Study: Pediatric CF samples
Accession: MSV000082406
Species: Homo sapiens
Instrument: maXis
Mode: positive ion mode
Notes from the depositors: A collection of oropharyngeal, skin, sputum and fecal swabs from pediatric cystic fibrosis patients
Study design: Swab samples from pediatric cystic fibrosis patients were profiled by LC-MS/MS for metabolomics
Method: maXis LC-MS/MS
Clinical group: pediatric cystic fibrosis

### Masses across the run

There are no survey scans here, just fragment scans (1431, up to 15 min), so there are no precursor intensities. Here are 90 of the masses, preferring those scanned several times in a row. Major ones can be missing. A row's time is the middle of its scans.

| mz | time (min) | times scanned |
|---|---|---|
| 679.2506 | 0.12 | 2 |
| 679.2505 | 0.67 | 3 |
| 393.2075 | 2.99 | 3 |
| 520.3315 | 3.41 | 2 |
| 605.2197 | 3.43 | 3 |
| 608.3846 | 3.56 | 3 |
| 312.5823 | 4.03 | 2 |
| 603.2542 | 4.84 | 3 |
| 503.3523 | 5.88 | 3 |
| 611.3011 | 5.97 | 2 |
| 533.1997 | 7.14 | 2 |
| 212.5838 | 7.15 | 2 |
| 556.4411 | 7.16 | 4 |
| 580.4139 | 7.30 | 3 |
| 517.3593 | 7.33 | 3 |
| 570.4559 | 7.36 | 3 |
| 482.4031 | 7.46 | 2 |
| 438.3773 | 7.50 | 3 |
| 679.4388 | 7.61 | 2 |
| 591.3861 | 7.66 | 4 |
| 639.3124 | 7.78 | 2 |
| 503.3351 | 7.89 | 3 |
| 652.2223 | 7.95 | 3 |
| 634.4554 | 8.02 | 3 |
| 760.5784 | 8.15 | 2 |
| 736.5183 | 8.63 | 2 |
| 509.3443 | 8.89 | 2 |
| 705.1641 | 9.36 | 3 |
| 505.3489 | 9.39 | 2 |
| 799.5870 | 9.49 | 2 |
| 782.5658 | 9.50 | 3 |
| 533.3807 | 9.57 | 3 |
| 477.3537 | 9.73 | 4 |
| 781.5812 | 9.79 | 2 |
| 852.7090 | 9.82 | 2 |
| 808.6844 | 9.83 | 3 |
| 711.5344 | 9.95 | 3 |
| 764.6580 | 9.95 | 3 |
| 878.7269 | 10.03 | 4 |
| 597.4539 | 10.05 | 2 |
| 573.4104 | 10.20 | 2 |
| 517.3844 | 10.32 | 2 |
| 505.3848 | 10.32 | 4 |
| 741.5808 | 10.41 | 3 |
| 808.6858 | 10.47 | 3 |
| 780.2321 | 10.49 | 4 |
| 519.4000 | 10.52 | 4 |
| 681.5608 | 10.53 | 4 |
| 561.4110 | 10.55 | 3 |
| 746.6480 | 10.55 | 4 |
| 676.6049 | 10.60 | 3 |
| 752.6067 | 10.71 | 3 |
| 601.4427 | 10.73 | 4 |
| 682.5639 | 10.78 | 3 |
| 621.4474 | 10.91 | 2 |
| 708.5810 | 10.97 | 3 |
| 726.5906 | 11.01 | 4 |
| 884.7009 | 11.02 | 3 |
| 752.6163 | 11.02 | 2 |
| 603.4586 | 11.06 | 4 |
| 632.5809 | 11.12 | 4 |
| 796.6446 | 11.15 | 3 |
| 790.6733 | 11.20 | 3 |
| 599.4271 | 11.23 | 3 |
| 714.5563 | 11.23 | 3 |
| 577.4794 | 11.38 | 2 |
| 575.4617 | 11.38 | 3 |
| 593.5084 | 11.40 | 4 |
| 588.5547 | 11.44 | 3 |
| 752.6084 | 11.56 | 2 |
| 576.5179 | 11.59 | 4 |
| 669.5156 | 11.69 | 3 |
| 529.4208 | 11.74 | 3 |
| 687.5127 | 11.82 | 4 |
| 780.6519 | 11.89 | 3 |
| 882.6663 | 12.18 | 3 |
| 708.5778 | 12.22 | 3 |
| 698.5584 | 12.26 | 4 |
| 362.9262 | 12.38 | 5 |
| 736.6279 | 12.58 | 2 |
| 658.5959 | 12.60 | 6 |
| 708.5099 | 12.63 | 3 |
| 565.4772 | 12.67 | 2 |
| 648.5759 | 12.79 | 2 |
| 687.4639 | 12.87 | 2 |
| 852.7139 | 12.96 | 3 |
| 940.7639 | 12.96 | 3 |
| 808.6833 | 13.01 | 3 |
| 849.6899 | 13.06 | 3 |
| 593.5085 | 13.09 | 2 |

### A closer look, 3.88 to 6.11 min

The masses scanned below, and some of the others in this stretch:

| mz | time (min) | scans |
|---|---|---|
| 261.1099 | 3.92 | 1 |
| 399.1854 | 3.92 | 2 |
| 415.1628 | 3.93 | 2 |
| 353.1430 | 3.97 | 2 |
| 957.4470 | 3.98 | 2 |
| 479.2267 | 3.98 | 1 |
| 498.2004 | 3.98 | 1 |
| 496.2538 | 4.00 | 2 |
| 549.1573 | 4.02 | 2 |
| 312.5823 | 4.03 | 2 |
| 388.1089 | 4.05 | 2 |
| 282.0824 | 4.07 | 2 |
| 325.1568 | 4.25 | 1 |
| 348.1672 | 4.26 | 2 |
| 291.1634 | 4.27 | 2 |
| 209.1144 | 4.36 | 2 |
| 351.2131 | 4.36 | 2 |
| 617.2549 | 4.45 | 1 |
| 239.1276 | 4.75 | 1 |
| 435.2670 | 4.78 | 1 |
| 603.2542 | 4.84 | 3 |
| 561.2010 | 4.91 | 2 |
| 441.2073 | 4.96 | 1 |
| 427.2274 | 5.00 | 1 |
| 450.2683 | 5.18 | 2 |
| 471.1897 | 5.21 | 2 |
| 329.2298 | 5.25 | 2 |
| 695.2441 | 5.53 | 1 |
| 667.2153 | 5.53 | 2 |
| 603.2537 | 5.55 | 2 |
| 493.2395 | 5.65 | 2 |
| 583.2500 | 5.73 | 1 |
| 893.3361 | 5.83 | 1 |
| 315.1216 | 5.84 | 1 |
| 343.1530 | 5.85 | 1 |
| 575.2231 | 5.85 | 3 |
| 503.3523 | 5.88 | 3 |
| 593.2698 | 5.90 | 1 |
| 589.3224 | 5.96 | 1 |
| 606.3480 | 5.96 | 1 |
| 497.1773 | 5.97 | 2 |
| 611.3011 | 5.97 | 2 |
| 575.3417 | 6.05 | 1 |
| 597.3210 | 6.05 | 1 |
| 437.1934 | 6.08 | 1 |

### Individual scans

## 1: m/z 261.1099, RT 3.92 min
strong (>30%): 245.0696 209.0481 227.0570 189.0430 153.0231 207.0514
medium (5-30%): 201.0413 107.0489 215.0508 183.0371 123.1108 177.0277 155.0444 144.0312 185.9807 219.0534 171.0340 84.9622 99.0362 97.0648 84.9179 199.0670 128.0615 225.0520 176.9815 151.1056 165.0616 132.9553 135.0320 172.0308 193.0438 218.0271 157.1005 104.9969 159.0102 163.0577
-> Low-mass fragments fit 157.1005 C12H13+, 107.0489 C7H7O+, 97.0648 C6H9O+.

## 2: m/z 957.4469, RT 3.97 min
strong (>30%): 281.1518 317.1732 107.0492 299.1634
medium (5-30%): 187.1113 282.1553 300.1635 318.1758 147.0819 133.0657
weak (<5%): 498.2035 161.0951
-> The ion is C50H69O18+. (p = 0.94).
Peak assignments: 107.0492: C7H7O+; 187.1113: C13H15O+; 281.1518: C19H21O2+; 299.1634: C19H23O3+; 317.1732: C19H25O4+

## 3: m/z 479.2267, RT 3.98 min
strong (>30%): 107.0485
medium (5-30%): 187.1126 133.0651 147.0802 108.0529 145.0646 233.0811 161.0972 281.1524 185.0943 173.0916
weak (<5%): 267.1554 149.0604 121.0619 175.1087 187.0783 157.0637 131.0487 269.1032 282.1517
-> [M+H]+ of C25H34O9; a weak lead is OCC1OC(OC(CCc2ccc(O)cc2)CC(O)CCc2ccc(O)cc2)C(O)C(O)C1O or something close to it. (p = 0.58).
Peak assignments: 107.0485: C7H7O+; 133.0651: C9H9O+; 145.0646: C10H9O+; 147.0802: C10H11O+; 233.0811: C13H13O4+; 281.1524: C19H21O2+

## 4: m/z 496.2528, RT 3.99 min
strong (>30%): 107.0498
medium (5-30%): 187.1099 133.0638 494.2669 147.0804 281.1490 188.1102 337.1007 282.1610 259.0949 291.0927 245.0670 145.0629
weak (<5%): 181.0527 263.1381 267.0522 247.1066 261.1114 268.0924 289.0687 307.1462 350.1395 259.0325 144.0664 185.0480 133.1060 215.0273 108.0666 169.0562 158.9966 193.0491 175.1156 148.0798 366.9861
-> Comes out with scan 3, and together they fit one molecule, C25H34O9, as [M+H]+ there and [M+NH4]+ here. That would make the ion C25H38NO9+.
Peak assignments: 107.0498: C7H7O+; 133.0638: C9H9O+; 147.0804: C10H11O+; 259.0949: C15H15O4+; 261.1114: C15H17O4+
Chance of each structure for C25H34O9 [M+NH4]+: OCC1OC(OC(CCc2ccc(O)cc2)CC(O)CCc2ccc(O)cc2)C(O)C(O)C1O, p=29%; OCC1OC(OC(CCc2ccc(O)cc2)C(O)CCCc2ccc(O)cc2)C(O)C(O)C1O, p=17%; OCC1OC(OC(CCCCc2ccc(O)c(O)c2)CCc2ccc(O)cc2)C(O)C(O)C1O, p=16%; not listed, p=38%

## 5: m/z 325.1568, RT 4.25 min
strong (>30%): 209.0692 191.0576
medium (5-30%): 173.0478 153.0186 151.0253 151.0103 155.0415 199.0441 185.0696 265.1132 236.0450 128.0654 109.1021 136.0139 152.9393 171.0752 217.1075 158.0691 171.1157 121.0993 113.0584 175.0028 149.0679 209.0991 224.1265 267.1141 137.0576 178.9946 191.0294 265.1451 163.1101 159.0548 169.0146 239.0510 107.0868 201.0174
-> Low-mass fragments fit 171.1157 C13H15+, 171.0752 C7H11N2O3+.

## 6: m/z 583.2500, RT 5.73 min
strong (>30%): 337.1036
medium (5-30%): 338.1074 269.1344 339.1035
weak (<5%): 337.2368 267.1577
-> Tentative composition C30H40NaO10+. A better scan would help confirm this. (p = 0.79).
Peak assignments: 269.1344: C12H22NaO5+; 337.1036: C18H18NaO5+; 337.2368: C20H33O4+; 339.1035: C14H20NaO8+

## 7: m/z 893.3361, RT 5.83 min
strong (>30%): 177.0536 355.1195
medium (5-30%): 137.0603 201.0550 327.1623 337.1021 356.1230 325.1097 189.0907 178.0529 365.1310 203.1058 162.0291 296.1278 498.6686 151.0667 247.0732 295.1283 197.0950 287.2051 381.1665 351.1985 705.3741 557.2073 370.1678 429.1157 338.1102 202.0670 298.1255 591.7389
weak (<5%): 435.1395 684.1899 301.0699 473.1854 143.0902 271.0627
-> Ion C50H53O15+, likely [M+H]+ of C50H52O15; structure open. A better scan would help confirm this. (p = 0.75).
Peak assignments: 137.0603: C8H9O2+; 177.0536: C10H9O3+; 189.0907: C12H13O2+; 197.0950: C14H13O+; 201.0550: C12H9O3+; 203.1058: C13H15O2+; 301.0699: C16H13O6+; 327.1623: C13H27O9+; 351.1985: C16H31O8+; 365.1310: C29H17+; 381.1665: C23H25O5+; 429.1157: C22H21O9+; 473.1854: C18H33O14+

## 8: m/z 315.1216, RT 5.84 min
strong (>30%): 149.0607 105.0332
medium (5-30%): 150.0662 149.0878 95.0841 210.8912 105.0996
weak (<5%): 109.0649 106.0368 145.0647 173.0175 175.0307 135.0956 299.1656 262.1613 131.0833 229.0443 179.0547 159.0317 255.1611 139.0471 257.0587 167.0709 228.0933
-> The ion is C18H19O5+. A better scan would help confirm this.

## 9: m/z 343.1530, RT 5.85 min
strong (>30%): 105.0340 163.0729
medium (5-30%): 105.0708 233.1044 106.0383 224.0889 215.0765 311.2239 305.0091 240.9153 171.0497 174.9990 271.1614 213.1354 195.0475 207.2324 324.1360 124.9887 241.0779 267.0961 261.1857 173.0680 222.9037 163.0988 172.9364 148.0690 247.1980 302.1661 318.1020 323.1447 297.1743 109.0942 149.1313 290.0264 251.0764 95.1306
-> Likely Di(propylene glycol) dibenzoate, CC(COCC(C)OC(=O)c1ccccc1)OC(=O)c1ccccc1 or a close isomer (C20H22O5, [M+H]+). Some main peaks are unassigned, so the spectrum may be mixed.

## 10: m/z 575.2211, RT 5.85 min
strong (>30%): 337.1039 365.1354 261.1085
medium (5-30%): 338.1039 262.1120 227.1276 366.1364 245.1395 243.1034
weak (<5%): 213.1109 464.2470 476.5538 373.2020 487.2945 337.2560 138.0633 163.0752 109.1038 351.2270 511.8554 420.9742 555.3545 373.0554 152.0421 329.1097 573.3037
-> Ion C31H36NaO9+, likely [M+Na]+ of C31H36O9; structure open. (p = 0.76).
Peak assignments: 213.1109: C11H17O4+; 227.1276: C12H19O4+; 261.1085: C13H18NaO4+; 337.1039: C18H18NaO5+

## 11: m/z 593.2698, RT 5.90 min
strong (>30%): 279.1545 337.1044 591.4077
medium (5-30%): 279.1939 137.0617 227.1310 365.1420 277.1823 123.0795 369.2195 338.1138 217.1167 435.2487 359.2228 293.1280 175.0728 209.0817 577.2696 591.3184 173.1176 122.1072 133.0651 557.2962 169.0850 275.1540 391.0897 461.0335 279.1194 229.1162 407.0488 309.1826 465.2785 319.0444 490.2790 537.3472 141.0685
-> Tentative composition C32H42NaO9+. (p = 0.61).
Peak assignments: 123.0795: C8H11O+; 133.0651: C9H9O+; 141.0685: C11H9+; 169.0850: C9H13O3+; 173.1176: C9H17O3+; 175.0728: C9H12NaO2+; 279.1194: C13H20NaO5+; 279.1545: C14H24NaO4+; 279.1939: C17H27O3+; 319.0444: C15H11O8+; 338.1138: C20H18O5+•; 435.2487: C26H36NaO4+

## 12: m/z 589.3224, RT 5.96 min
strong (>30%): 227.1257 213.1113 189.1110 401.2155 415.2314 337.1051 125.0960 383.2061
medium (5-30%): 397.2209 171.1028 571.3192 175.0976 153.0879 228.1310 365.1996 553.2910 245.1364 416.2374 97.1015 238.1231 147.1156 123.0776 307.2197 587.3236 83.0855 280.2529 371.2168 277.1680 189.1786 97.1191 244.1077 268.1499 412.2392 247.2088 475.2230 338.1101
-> Tentative composition C29H49O12+. (p = 0.81).
Peak assignments: 83.0855: C6H11+; 97.1015: C7H13+; 125.0960: C8H13O+; 147.1156: C11H15+; 189.1110: C9H17O4+; 213.1113: C11H17O4+; 245.1364: C12H21O5+; 383.2061: C20H31O7+; 397.2209: C21H33O7+; 401.2155: C20H33O8+; 415.2314: C21H35O8+

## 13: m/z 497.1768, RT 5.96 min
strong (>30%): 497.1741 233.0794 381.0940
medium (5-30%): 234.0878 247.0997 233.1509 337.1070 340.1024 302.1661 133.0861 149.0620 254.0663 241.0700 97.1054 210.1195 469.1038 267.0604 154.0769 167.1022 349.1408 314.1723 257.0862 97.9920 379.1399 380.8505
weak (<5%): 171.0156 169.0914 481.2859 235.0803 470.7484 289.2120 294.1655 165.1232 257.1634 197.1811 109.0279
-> Tentative composition C25H30NaO9+. (p = 0.60).
Peak assignments: 109.0279: C6H5O2+; 133.0861: C6H13O3+; 233.0794: C13H13O4+; 233.1509: C13H22NaO2+; 234.0878: C13H14O4+•; 235.0803: C9H15O7+; 241.0700: C11H13O6+; 257.0862: C8H17O9+; 337.1070: C20H17O5+; 381.0940: C19H18NaO7+; 497.1741: precursor

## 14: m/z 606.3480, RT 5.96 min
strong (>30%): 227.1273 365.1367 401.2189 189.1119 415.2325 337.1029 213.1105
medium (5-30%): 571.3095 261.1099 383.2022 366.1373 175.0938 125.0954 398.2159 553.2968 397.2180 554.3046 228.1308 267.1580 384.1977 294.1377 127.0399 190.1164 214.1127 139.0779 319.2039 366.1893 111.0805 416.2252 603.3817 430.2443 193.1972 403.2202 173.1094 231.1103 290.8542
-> Tentative composition C29H52NO12+.
Peak assignments: 111.0805: C7H11O+; 125.0954: C8H13O+; 189.1119: C9H17O4+; 213.1105: C11H17O4+; 227.1273: C12H19O4+; 267.1580: C15H23O4+; 319.2039: C23H27O+; 398.2159: C20H32NO7+; 415.2325: C21H35O8+; 416.2252: C20H34NO8+; 430.2443: C21H36NO8+; 553.2968: C29H45O10+ (2 H2O + NH3 lost); 554.3046: C29H46O10+•; 571.3095: C29H47O11+ (H2O + NH3 lost)

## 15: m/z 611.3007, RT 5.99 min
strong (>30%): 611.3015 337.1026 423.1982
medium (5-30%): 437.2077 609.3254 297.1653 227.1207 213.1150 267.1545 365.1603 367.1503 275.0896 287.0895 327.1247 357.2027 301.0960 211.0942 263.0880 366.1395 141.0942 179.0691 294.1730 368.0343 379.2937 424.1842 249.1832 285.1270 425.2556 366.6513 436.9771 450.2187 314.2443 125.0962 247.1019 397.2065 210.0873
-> The ion is C29H48NaO12+. A better scan would help confirm this.

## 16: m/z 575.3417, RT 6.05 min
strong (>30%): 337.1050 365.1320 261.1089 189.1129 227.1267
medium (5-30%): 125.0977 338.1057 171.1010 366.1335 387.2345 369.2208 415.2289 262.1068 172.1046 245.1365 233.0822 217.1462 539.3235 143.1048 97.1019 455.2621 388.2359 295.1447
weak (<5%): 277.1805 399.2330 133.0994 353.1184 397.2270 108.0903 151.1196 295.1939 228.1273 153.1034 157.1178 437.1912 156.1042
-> Tentative composition C29H51O11+. A better scan would help confirm this. Some main peaks are unassigned, so the spectrum may be mixed.

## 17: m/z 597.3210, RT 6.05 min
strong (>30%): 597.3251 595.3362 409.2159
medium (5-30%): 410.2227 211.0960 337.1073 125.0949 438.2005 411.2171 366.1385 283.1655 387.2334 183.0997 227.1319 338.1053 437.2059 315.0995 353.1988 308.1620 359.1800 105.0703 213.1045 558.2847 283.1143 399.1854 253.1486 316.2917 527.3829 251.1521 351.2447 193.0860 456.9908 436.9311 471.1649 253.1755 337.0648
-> The ion is C29H50NaO11+. A better scan would help confirm this.

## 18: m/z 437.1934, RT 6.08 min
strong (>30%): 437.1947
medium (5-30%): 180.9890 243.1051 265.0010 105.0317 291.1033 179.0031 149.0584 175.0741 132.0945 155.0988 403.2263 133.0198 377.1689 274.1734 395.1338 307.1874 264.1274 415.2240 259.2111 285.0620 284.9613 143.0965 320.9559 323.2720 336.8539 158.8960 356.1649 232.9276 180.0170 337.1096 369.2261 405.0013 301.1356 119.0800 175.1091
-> Tentative composition C24H30NaO6+. A better scan would help confirm this.

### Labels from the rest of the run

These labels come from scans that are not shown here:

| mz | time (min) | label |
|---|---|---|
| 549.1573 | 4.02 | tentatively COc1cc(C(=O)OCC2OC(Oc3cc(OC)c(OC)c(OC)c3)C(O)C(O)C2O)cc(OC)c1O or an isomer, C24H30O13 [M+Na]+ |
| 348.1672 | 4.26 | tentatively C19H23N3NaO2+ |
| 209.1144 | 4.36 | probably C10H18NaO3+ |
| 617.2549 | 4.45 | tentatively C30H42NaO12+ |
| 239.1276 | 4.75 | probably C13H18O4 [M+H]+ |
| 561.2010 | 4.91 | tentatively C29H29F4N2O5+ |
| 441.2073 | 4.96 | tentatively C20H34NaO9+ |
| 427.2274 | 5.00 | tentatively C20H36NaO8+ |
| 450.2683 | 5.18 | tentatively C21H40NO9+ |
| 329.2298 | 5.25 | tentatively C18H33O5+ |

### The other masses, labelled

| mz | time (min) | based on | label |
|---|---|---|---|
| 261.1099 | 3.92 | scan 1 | unknown |
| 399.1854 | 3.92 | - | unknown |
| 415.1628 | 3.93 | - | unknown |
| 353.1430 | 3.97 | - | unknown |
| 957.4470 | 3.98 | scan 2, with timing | probably [2M+H]+ of the molecule that gives 479.2267 (C25H34O9) |
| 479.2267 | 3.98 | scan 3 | tentatively OCC1OC(OC(CCc2ccc(O)cc2)CC(O)CCc2ccc(O)cc2)C(O)C(O)C1O or an isomer, C25H34O9 [M+H]+ |
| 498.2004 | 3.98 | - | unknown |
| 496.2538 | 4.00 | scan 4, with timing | probably [M+NH4]+ of the molecule that gives 479.2267 (C25H34O9) |
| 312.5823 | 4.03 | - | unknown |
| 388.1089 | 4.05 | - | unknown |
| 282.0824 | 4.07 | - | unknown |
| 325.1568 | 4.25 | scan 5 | unknown |
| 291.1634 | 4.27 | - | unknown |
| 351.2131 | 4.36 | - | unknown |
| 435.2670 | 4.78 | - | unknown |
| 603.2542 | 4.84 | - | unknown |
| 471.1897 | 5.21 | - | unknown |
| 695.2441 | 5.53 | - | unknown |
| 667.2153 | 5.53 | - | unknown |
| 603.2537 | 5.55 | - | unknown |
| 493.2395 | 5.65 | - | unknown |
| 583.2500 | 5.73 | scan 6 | tentatively C30H40NaO10+ |
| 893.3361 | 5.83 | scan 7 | probably C50H52O15 [M+H]+ |
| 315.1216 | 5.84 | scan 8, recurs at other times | probably C18H19O5+ (perhaps background, or a peak's tail) |
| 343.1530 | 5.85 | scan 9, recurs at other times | likely Di(propylene glycol) dibenzoate or an isomer, C20H22O5 [M+H]+ (the spectrum may be mixed), usually a lab contaminant (perhaps background, or a peak's tail) |
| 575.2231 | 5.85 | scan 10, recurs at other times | probably C31H36O9 [M+Na]+ (perhaps background, or a peak's tail) |
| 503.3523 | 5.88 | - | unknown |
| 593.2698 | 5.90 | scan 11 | tentatively C32H42NaO9+ |
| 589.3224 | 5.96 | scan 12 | tentatively C29H49O12+ |
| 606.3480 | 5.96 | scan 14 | tentatively C29H52NO12+ |
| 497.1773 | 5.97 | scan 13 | tentatively C25H30NaO9+ |
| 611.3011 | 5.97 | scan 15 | probably C29H48NaO12+ |
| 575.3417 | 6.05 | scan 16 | tentatively C29H51O11+ (the spectrum may be mixed) |
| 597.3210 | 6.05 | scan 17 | probably C29H50NaO11+ |
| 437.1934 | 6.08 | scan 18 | tentatively C24H30NaO6+ |

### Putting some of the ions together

- At 3.98 min, 3 masses probably come from one molecule, tentatively OCC1OC(OC(CCc2ccc(O)cc2)CC(O)CCc2ccc(O)cc2)C(O)C(O)C1O or an isomer (C25H34O9): 479.2267 [M+H]+, 496.2538 [M+NH4]+ and 957.4470 [2M+H]+.